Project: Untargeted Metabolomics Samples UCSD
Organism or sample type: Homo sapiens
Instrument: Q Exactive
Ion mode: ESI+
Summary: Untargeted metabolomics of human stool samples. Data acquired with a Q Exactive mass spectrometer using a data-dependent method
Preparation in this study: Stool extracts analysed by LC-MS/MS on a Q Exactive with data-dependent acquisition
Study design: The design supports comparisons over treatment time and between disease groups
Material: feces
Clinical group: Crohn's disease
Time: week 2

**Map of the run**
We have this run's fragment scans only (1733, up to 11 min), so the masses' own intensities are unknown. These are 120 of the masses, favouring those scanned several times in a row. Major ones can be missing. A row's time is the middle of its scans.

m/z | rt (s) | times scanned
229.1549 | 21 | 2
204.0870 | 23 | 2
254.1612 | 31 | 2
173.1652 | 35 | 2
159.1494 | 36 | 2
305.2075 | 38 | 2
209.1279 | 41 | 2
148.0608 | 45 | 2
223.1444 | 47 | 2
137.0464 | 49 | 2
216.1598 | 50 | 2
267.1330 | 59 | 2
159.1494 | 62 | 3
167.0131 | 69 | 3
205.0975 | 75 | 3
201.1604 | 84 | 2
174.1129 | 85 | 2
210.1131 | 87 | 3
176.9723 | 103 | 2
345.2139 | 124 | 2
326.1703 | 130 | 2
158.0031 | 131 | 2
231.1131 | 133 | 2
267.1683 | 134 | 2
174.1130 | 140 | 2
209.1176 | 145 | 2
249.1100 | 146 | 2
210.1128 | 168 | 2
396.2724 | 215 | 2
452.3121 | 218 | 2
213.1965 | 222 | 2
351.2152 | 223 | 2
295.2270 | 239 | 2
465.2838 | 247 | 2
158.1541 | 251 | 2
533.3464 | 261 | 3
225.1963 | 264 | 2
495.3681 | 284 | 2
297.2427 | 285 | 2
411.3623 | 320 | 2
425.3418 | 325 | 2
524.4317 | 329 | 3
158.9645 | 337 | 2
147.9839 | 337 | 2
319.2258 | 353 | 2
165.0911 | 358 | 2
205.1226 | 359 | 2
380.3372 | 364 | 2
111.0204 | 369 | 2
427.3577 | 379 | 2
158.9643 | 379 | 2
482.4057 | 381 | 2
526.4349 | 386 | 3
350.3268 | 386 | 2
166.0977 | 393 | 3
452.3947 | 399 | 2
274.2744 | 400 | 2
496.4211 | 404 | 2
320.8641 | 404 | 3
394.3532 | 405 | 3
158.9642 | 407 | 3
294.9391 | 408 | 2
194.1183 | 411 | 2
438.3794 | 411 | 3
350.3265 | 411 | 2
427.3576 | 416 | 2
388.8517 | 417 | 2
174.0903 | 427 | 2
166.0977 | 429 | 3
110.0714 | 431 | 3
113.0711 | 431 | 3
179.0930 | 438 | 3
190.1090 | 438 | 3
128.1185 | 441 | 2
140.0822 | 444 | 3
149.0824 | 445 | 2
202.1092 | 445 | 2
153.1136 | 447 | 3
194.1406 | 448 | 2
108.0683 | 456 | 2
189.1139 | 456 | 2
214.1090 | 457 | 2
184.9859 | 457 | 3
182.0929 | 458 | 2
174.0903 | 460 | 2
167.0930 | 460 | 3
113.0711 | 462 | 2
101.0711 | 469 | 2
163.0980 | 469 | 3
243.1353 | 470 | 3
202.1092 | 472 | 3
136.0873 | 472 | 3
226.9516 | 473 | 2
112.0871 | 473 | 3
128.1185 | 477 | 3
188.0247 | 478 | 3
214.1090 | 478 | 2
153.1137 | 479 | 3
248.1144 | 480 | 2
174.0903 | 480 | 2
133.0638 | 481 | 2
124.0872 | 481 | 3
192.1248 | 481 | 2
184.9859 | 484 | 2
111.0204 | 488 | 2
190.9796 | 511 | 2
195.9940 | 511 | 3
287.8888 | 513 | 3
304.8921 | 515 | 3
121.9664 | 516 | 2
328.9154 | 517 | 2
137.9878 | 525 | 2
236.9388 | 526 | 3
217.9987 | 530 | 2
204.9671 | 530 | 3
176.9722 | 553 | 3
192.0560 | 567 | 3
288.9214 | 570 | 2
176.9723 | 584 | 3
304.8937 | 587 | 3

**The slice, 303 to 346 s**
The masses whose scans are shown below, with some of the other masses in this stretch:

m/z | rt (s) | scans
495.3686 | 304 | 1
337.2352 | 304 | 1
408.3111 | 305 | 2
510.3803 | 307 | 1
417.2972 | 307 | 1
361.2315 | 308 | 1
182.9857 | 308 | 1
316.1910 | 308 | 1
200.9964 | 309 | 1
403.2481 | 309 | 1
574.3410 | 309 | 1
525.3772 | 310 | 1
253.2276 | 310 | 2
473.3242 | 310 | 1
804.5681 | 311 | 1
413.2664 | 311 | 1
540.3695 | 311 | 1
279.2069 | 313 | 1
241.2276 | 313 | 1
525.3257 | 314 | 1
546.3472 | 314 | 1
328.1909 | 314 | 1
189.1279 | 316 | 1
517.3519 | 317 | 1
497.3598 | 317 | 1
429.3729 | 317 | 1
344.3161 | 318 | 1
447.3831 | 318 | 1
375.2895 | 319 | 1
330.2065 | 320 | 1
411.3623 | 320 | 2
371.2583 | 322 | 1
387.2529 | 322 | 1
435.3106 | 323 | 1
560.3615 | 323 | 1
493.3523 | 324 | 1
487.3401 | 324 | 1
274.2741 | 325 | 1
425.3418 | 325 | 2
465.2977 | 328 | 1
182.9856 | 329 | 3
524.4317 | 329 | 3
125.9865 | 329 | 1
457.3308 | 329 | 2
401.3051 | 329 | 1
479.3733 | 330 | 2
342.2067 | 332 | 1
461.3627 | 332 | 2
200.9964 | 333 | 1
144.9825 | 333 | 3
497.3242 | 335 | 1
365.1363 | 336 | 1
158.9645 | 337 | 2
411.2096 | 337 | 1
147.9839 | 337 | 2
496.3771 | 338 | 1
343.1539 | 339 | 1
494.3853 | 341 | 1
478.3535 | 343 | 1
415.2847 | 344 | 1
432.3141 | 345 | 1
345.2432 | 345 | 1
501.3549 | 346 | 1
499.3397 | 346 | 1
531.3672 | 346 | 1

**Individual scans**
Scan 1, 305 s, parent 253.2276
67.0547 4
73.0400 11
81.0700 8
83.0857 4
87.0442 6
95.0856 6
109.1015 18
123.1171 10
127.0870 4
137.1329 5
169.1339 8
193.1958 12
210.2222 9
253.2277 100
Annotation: Ion formula probably C15H29N2O+.
Peaks:
- 253.2277 C15H29N2O+ precursor
- 210.2222 C14H28N+ (HNCO lost)
- 193.1958 C14H25+ (CH4N2O lost)
- 169.1339 C9H17N2O+ (C6H12 lost)
- 137.1329 C10H17+
- 127.0870 C6H11N2O+
- 123.1171 C9H15+
- 109.1015 C8H13+
- 95.0856 C7H11+
- 83.0857 C6H11+
- 81.0700 C6H9+
- 73.0400 C2H5N2O+
- 67.0547 C5H7+

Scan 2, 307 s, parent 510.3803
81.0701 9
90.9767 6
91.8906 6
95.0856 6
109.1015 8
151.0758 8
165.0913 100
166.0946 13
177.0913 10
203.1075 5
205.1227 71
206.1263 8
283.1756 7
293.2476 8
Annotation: Ion C29H52NO6+, likely [M+NH4]+ of C29H48O6; structure open. This scan alone may not settle the call.
Peaks:
- 293.2476 C19H33O2+
- 205.1227 C13H17O2+
- 203.1075 C13H15O2+
- 177.0913 C11H13O2+
- 165.0913 C10H13O2+
- 151.0758 C9H11O2+
- 109.1015 C8H13+
- 95.0856 C7H11+
- 81.0701 C6H9+

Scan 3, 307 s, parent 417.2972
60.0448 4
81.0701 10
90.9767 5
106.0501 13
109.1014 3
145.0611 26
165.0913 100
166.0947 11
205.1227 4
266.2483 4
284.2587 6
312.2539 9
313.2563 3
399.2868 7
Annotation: Ion formula probably C21H41N2O6+. This scan alone may not settle the call.
Ranked candidates for C21H40N2O6 [M+H]+:
- CCCCCCCCCCCCCC(O)CC(=O)NCC(=O)NC(CO)C(=O)O (in silico) (0.07)
- CC(C)CCCCCCCCCCC(O)CC(=O)NCC(=O)NC(CO)C(=O)O (in silico) (0.03)
- other (0.90)
Peaks:
- 399.2868 C21H39N2O5+ (H2O lost)
- 312.2539 C18H34NO3+
- 284.2587 C17H34NO2+
- 266.2483 C17H32NO+
- 165.0913 C10H13O2+
- 145.0611 C5H9N2O3+
- 106.0501 C3H8NO3+
- 81.0701 C6H9+

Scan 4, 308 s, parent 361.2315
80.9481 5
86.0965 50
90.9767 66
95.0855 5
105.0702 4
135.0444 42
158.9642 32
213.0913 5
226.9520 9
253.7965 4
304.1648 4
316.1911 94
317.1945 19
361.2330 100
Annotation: By mass alone: 95.0855 C7H11+, 86.0965 C5H12N+. Often a marker: 86.0965 (leucine or isoleucine immonium); isomers are possible.

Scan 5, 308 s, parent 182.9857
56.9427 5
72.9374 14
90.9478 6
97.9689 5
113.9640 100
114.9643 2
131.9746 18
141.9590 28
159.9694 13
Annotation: Reads as inorganic or metal-containing ion.

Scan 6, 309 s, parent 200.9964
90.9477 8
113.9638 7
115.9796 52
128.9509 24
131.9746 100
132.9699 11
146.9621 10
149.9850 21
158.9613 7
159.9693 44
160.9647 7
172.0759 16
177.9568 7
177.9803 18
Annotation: Reads as inorganic or metal-containing ion.

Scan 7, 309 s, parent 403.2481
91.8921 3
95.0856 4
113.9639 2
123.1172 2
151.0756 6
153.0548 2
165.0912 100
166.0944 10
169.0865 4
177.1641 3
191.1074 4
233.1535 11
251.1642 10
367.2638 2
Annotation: Ion C24H35O5+, likely [M+H]+ of C24H34O5; structure open.
Peaks:
- 251.1642 C15H23O3+
- 233.1535 C15H21O2+
- 165.0912 C10H13O2+
- 151.0756 C9H11O2+
- 95.0856 C7H11+

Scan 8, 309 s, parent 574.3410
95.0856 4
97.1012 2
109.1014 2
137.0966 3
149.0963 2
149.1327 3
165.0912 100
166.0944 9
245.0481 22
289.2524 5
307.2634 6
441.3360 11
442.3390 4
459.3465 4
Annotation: Ion C29H52NO8S+, likely [M+NH4]+ of C29H48O8S; structure open. Class: Prenol lipids.
Ranked candidates for C29H48O8S [M+NH4]+:
- Cc1c(C)c2c(c(C)c1OS(=O)(=O)O)CCC(C)(CCCC(C)CCCC(C)(O)CCCC(C)C(=O)O)O2 (in silico) (0.16)
- other (0.84)
Peaks:
- 307.2634 C20H35O2+
- 289.2524 C20H33O+
- 245.0481 C10H13O5S+
- 165.0912 C10H13O2+

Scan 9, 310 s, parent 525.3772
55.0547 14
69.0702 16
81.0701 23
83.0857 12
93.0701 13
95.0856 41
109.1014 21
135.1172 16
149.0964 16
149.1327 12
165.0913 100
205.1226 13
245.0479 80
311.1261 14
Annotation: Ion formula probably C30H53O7+. This scan alone may not settle the call.
Peaks:
- 205.1226 C13H17O2+
- 165.0913 C10H13O2+
- 149.1327 C11H17+
- 149.0964 C10H13O+
- 135.1172 C10H15+
- 109.1014 C8H13+
- 95.0856 C7H11+
- 93.0701 C7H9+
- 83.0857 C6H11+
- 81.0701 C6H9+
- 69.0702 C5H9+
- 55.0547 C4H7+

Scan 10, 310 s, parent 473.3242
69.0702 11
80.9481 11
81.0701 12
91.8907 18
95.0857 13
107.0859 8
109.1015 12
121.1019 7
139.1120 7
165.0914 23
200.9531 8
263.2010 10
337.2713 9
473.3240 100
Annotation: Ion C27H46NaO5+, likely [M+Na]+ of C27H46O5; structure open. This scan alone may not settle the call.
Peaks:
- 473.3240 C27H46NaO5+ precursor
- 337.2713 C19H38NaO3+
- 263.2010 C17H27O2+
- 165.0914 C10H13O2+
- 139.1120 C9H15O+
- 121.1019 C9H13+
- 109.1015 C8H13+
- 107.0859 C8H11+
- 95.0857 C7H11+
- 81.0701 C6H9+
- 69.0702 C5H9+

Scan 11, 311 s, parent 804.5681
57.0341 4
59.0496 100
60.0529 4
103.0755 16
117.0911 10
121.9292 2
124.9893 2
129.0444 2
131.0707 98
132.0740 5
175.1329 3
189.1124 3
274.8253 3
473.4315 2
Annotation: Ion formula probably C39H82NO15+.
Ranked candidates for C39H78O15 [M+NH4]+:
- CC(O)COC(C)COC(C)COC(C)COC(C)COC(C)COC(C)COC(C)COC(C)COC(C)COC(C)COC(C)COC(C)C(=O)O (in silico) (0.11)
- CC(O)COC(C)COC(C)COC(C)COC(C)COC(C)COC(C)COC(C)COC(C)COC(C)COC(C)COC(C)COCCC(=O)O (0.06)
- other (0.83)
Peaks:
- 131.0707 C6H11O3+
- 117.0911 C6H13O2+
- 103.0755 C5H11O2+
- 59.0496 C3H7O+

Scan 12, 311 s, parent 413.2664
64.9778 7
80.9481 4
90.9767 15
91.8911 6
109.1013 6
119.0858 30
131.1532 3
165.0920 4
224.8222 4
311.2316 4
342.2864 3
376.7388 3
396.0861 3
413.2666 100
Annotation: Ion formula probably C24H38NaO4+. This scan alone may not settle the call.

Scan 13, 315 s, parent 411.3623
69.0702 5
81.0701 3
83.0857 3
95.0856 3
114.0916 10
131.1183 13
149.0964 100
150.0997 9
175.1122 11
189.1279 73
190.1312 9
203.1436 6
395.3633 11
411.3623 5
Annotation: [M+H]+ of C29H46O; a weak lead is CC(C)=CCCC(C)CCCC(C)=CCCC1(C)CCc2cc(C)c(C)c(C)c2O1 or something close to it. Class: Prenol lipids.
Ranked candidates:
- CC(C)=CCCC(C)CCCC(C)=CCCC1(C)CCc2cc(C)c(C)c(C)c2O1 as [M+H]+ (0.09)
- CC(C)=CCCC(C)CCCC(C)CCCC1(C)CCc2c(C)c(O)c(C)c(C)c2O1 as [M+H-H2O]+ (0.06)
- CC(C)=CCCC(C)CCCC(C)=CCCC1(C)CCc2c(C)cc(C)c(C)c2O1 as [M+H]+ (in silico) (0.03)
- other (0.82)
Peaks:
- 411.3623 C29H47O+ precursor
- 203.1436 C14H19O+
- 189.1279 C13H17O+
- 175.1122 C12H15O+
- 149.0964 C10H13O+
- 69.0702 C5H9+

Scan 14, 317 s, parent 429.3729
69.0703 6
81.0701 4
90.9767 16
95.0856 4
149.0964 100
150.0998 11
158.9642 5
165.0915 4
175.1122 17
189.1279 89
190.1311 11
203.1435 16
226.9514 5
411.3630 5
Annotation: Ion formula C29H49O2+; adduct and structure open. Class: Prenol lipids.
Peaks:
- 411.3630 C29H47O+ (H2O lost)
- 203.1435 C14H19O+
- 189.1279 C13H17O+
- 175.1122 C12H15O+
- 165.0915 C10H13O2+
- 149.0964 C10H13O+
- 69.0703 C5H9+

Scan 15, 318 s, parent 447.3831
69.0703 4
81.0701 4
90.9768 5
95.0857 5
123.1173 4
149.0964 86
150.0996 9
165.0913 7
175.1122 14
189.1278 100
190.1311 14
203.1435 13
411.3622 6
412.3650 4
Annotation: Ion C29H51O3+, likely [M+H]+ of C29H50O3; structure open. Class: Prenol lipids.
Ranked candidates for C29H50O3 [M+H]+:
- 13-hydroxy-alpha-tocopherol, Cc1c(C)c2c(c(C)c1O)CCC(C)(CCCC(C)CCCC(C)CCCC(C)CO)O2 (0.07)
- Cc1c(C)c2c(c(C)c1O)CCC(C)(CCCC(C)CCCC(C)CCCC(C)(C)O)O2 (0.05)
- Tocopherylquinone, CC1=C(C)C(=O)C(CCC(C)(O)CCCC(C)CCCC(C)CCCC(C)C)=C(C)C1=O (0.03)
- other (0.85)
Peaks:
- 411.3622 C29H47O+ (2 H2O lost)
- 203.1435 C14H19O+
- 189.1278 C13H17O+
- 175.1122 C12H15O+
- 165.0913 C10H13O2+
- 149.0964 C10H13O+
- 95.0857 C7H11+
- 81.0701 C6H9+

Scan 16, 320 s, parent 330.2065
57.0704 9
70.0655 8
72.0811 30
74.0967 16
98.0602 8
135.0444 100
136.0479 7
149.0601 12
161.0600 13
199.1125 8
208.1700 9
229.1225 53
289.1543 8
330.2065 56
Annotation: Ion formula C20H28NO3+; adduct and structure open. Class: Benzodioxoles.
Peaks:
- 330.2065 C20H28NO3+ precursor
- 229.1225 C15H17O2+
- 208.1700 C13H22NO+
- 199.1125 C14H15O+
- 161.0600 C10H9O2+
- 149.0601 C9H9O2+
- 135.0444 C8H7O2+
- 98.0602 C5H8NO+
- 74.0967 C4H12N+
- 72.0811 C4H10N+
- 70.0655 C4H8N+
- 57.0704 C4H9+

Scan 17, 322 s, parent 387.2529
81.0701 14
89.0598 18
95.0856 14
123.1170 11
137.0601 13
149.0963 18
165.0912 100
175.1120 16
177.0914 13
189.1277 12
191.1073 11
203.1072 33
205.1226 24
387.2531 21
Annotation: Ion C24H35O4+, likely [M+H]+ of C24H34O4; structure open. Class: Prenol lipids.
Ranked candidates for C24H34O4 [M+H]+:
- 9'-Carboxy-alpha-tocotrienol, CC(=CCCC1(C)CCc2c(C)c(O)c(C)c(C)c2O1)CCC=C(C)C(=O)O (0.49)
- CC(=CCCC1(C)CCc2cc(O)cc(C)c2O1)CCC=C(C)CCC(=O)O (0.07)
- other (0.44)
Peaks:
- 387.2531 C24H35O4+ precursor
- 205.1226 C13H17O2+
- 203.1072 C13H15O2+
- 191.1073 C12H15O2+
- 189.1277 C13H17O+
- 177.0914 C11H13O2+
- 175.1120 C12H15O+
- 165.0912 C10H13O2+
- 149.0963 C10H13O+
- 137.0601 C8H9O2+
- 123.1170 C9H15+
- 95.0856 C7H11+
- 81.0701 C6H9+

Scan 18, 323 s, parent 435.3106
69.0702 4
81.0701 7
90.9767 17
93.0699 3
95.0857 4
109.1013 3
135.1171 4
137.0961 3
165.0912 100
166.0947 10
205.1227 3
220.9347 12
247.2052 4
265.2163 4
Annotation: Ion formula probably C26H43O5+.
Peaks:
- 265.2163 C17H29O2+
- 165.0912 C10H13O2+
- 135.1171 C10H15+
- 95.0857 C7H11+
- 81.0701 C6H9+
- 69.0702 C5H9+

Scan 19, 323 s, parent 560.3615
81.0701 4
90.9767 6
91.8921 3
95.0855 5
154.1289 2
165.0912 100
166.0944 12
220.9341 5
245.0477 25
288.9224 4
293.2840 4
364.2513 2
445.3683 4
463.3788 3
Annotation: Ion C29H54NO7S+, likely [M+NH4]+ of C29H50O7S; structure open. Class: Prenol lipids.
Peaks:
- 293.2840 C20H37O+
- 245.0477 C10H13O5S+
- 165.0912 C10H13O2+
- 95.0855 C7H11+

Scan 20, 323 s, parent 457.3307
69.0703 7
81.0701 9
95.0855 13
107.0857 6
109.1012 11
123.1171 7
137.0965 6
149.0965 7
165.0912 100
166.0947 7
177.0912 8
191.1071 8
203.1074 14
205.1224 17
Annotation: Ion formula C29H45O4+; adduct and structure open. Class: Prenol lipids.
Peaks:
- 205.1224 C13H17O2+
- 203.1074 C13H15O2+
- 191.1071 C12H15O2+
- 177.0912 C11H13O2+
- 165.0912 C10H13O2+
- 149.0965 C10H13O+
- 137.0965 C9H13O+
- 123.1171 C9H15+
- 109.1012 C8H13+
- 107.0857 C8H11+
- 95.0855 C7H11+
- 81.0701 C6H9+
- 69.0703 C5H9+

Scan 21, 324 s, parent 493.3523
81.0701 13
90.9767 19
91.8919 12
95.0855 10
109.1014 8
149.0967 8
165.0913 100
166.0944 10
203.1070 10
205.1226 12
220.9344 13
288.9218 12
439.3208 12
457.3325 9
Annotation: Ion C29H49O6+, likely [M+H]+ of C29H48O6; structure open. Class: Prenol lipids.
Peaks:
- 457.3325 C29H45O4+ (2 H2O lost)
- 439.3208 C29H43O3+ (3 H2O lost)
- 205.1226 C13H17O2+
- 203.1070 C13H15O2+
- 165.0913 C10H13O2+
- 149.0967 C10H13O+
- 109.1014 C8H13+
- 95.0855 C7H11+
- 81.0701 C6H9+

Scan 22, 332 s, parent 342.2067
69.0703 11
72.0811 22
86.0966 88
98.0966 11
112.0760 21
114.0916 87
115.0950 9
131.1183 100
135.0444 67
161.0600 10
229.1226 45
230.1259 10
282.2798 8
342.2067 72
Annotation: Ion formula C21H28NO3+; adduct and structure open. Class: Benzodioxoles.
Peaks:
- 342.2067 C21H28NO3+ precursor
- 229.1226 C15H17O2+
- 161.0600 C10H9O2+
- 135.0444 C8H7O2+
- 114.0916 C6H12NO+
- 112.0760 C6H10NO+
- 98.0966 C6H12N+
- 86.0966 C5H12N+
- 72.0811 C4H10N+
- 69.0703 C5H9+

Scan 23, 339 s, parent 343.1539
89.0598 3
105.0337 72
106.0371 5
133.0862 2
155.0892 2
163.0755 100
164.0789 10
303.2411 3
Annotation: Tentatively Di(propylene glycol) dibenzoate, CC(COCC(C)OC(=O)c1ccccc1)OC(=O)c1ccccc1 (C20H22O5, [M+H]+). Class: Benzene and substituted derivatives.
Ranked candidates for C20H22O5 [M+H]+:
- Di(propylene glycol) dibenzoate, CC(COCC(C)OC(=O)c1ccccc1)OC(=O)c1ccccc1 (0.61)
- 2-(2-benzoyloxypropoxy)propyl benzoate, CC(COC(=O)c1ccccc1)OCC(C)OC(=O)c1ccccc1 (0.11)
- 3-(3-benzoyloxypropoxy)propyl benzoate, O=C(OCCCOCCCOC(=O)c1ccccc1)c1ccccc1 (0.10)
- 2-(1-benzoyloxypropan-2-yloxy)propyl benzoate, CC(COC(=O)c1ccccc1)OC(C)COC(=O)c1ccccc1 (0.09)
- other (0.09)
Peaks:
- 163.0755 C10H11O2+
- 105.0337 C7H5O+

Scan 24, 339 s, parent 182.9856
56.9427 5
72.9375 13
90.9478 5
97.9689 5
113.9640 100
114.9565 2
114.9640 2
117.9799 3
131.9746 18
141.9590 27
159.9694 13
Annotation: Reads as inorganic or metal-containing ion.

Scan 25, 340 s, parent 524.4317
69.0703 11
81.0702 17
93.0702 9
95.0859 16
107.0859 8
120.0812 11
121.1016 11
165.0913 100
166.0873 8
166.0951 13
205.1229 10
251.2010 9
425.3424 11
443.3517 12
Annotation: Ion C31H58NO5+, likely [M+NH4]+ of C31H54O5; structure open.
Peaks:
- 443.3517 C29H47O3+
- 425.3424 C29H45O2+
- 251.2010 C16H27O2+
- 205.1229 C13H17O2+
- 166.0873 C9H12NO2+
- 165.0913 C10H13O2+
- 121.1016 C9H13+
- 107.0859 C8H11+
- 95.0859 C7H11+
- 93.0702 C7H9+
- 81.0702 C6H9+
- 69.0703 C5H9+

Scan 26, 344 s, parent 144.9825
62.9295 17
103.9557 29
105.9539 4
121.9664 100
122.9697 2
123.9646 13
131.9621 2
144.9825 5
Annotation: Reads as inorganic or metal-containing ion.

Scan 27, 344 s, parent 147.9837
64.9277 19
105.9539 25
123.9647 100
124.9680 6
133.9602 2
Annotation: Reads as inorganic or metal-containing ion.

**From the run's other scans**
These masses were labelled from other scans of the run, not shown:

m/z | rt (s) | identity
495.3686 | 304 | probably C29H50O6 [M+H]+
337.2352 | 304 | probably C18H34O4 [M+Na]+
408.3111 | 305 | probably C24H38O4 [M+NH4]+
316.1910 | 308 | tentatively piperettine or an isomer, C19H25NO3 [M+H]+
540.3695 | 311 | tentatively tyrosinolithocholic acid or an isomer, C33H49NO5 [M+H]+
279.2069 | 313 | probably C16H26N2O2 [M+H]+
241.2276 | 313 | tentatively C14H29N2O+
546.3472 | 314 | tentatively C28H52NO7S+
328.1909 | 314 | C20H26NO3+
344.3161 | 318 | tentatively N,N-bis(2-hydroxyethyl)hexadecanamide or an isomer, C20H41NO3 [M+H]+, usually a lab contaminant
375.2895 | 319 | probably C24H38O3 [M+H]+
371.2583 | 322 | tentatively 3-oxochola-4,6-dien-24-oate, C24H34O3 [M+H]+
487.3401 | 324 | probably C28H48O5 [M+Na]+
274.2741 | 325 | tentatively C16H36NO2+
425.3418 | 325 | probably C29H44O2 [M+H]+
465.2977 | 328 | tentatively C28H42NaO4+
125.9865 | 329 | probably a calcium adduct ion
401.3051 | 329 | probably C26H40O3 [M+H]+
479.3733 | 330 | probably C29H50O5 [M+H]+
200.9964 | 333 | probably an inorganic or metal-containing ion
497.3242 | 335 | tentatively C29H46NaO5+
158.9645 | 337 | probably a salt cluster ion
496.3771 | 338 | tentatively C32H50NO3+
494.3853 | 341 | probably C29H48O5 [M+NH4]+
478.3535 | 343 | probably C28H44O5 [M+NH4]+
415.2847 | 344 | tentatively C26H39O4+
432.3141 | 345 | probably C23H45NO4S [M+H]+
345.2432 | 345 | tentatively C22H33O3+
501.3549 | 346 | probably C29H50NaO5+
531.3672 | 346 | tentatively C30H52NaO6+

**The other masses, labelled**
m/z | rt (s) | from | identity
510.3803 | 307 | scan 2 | probably C29H48O6 [M+NH4]+
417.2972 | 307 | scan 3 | tentatively C21H41N2O6+
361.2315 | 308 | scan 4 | unlabelled
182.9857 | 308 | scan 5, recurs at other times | probably an inorganic or metal-containing ion (perhaps background, or a peak's tail)
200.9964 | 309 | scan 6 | probably an inorganic or metal-containing ion
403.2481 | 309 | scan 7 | probably C24H34O5 [M+H]+
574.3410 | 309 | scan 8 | probably C29H48O8S [M+NH4]+
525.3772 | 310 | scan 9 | tentatively C30H53O7+
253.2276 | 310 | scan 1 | tentatively C15H29N2O+
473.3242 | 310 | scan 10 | probably C27H46O5 [M+Na]+
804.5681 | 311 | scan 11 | tentatively C39H82NO15+
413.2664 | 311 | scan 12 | tentatively C24H38NaO4+
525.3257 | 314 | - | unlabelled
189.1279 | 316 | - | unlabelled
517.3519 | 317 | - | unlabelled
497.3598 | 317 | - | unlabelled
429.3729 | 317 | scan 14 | C29H49O2+
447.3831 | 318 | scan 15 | probably C29H50O3 [M+H]+
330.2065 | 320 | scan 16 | C20H28NO3+
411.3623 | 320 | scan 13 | tentatively CC(C)=CCCC(C)CCCC(C)=CCCC1(C)CCc2cc(C)c(C)c(C)c2O1 or an isomer, C29H46O [M+H]+
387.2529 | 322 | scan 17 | probably C24H34O4 [M+H]+
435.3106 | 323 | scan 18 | tentatively C26H43O5+
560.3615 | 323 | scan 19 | probably C29H50O7S [M+NH4]+
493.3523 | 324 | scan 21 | probably C29H48O6 [M+H]+
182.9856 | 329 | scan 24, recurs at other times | probably an inorganic or metal-containing ion (perhaps background, or a peak's tail)
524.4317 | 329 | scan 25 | probably C31H54O5 [M+NH4]+
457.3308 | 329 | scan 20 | C29H45O4+
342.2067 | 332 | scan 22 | C21H28NO3+
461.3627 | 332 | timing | probably [M+H-H2O]+ of the molecule that gives 479.3733 (C29H50O5)
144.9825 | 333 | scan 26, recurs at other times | probably an inorganic or metal-containing ion (perhaps background, or a peak's tail)
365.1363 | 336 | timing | probably [M+Na]+ of the molecule that gives 343.1539 (tentatively Di(propylene glycol) dibenzoate), usually a lab contaminant
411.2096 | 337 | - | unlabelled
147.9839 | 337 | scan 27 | probably an inorganic or metal-containing ion
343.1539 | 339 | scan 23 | tentatively Di(propylene glycol) dibenzoate, C20H22O5 [M+H]+, usually a lab contaminant
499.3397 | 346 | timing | probably [M+Na]+ of the molecule that gives 494.3853 (C29H48O5)

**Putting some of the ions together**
- At 330 s, 2 masses probably come from one molecule, C29H50O5: 479.3733 [M+H]+ and 461.3627 [M+H-H2O]+.
- At 339 s, 2 masses probably come from one molecule, tentatively Di(propylene glycol) dibenzoate (C20H22O5), usually a lab contaminant: 343.1539 [M+H]+ and 365.1363 [M+Na]+.
- At 341 s, 2 masses probably come from one molecule, C29H48O5: 494.3853 [M+NH4]+ and 499.3397 [M+Na]+.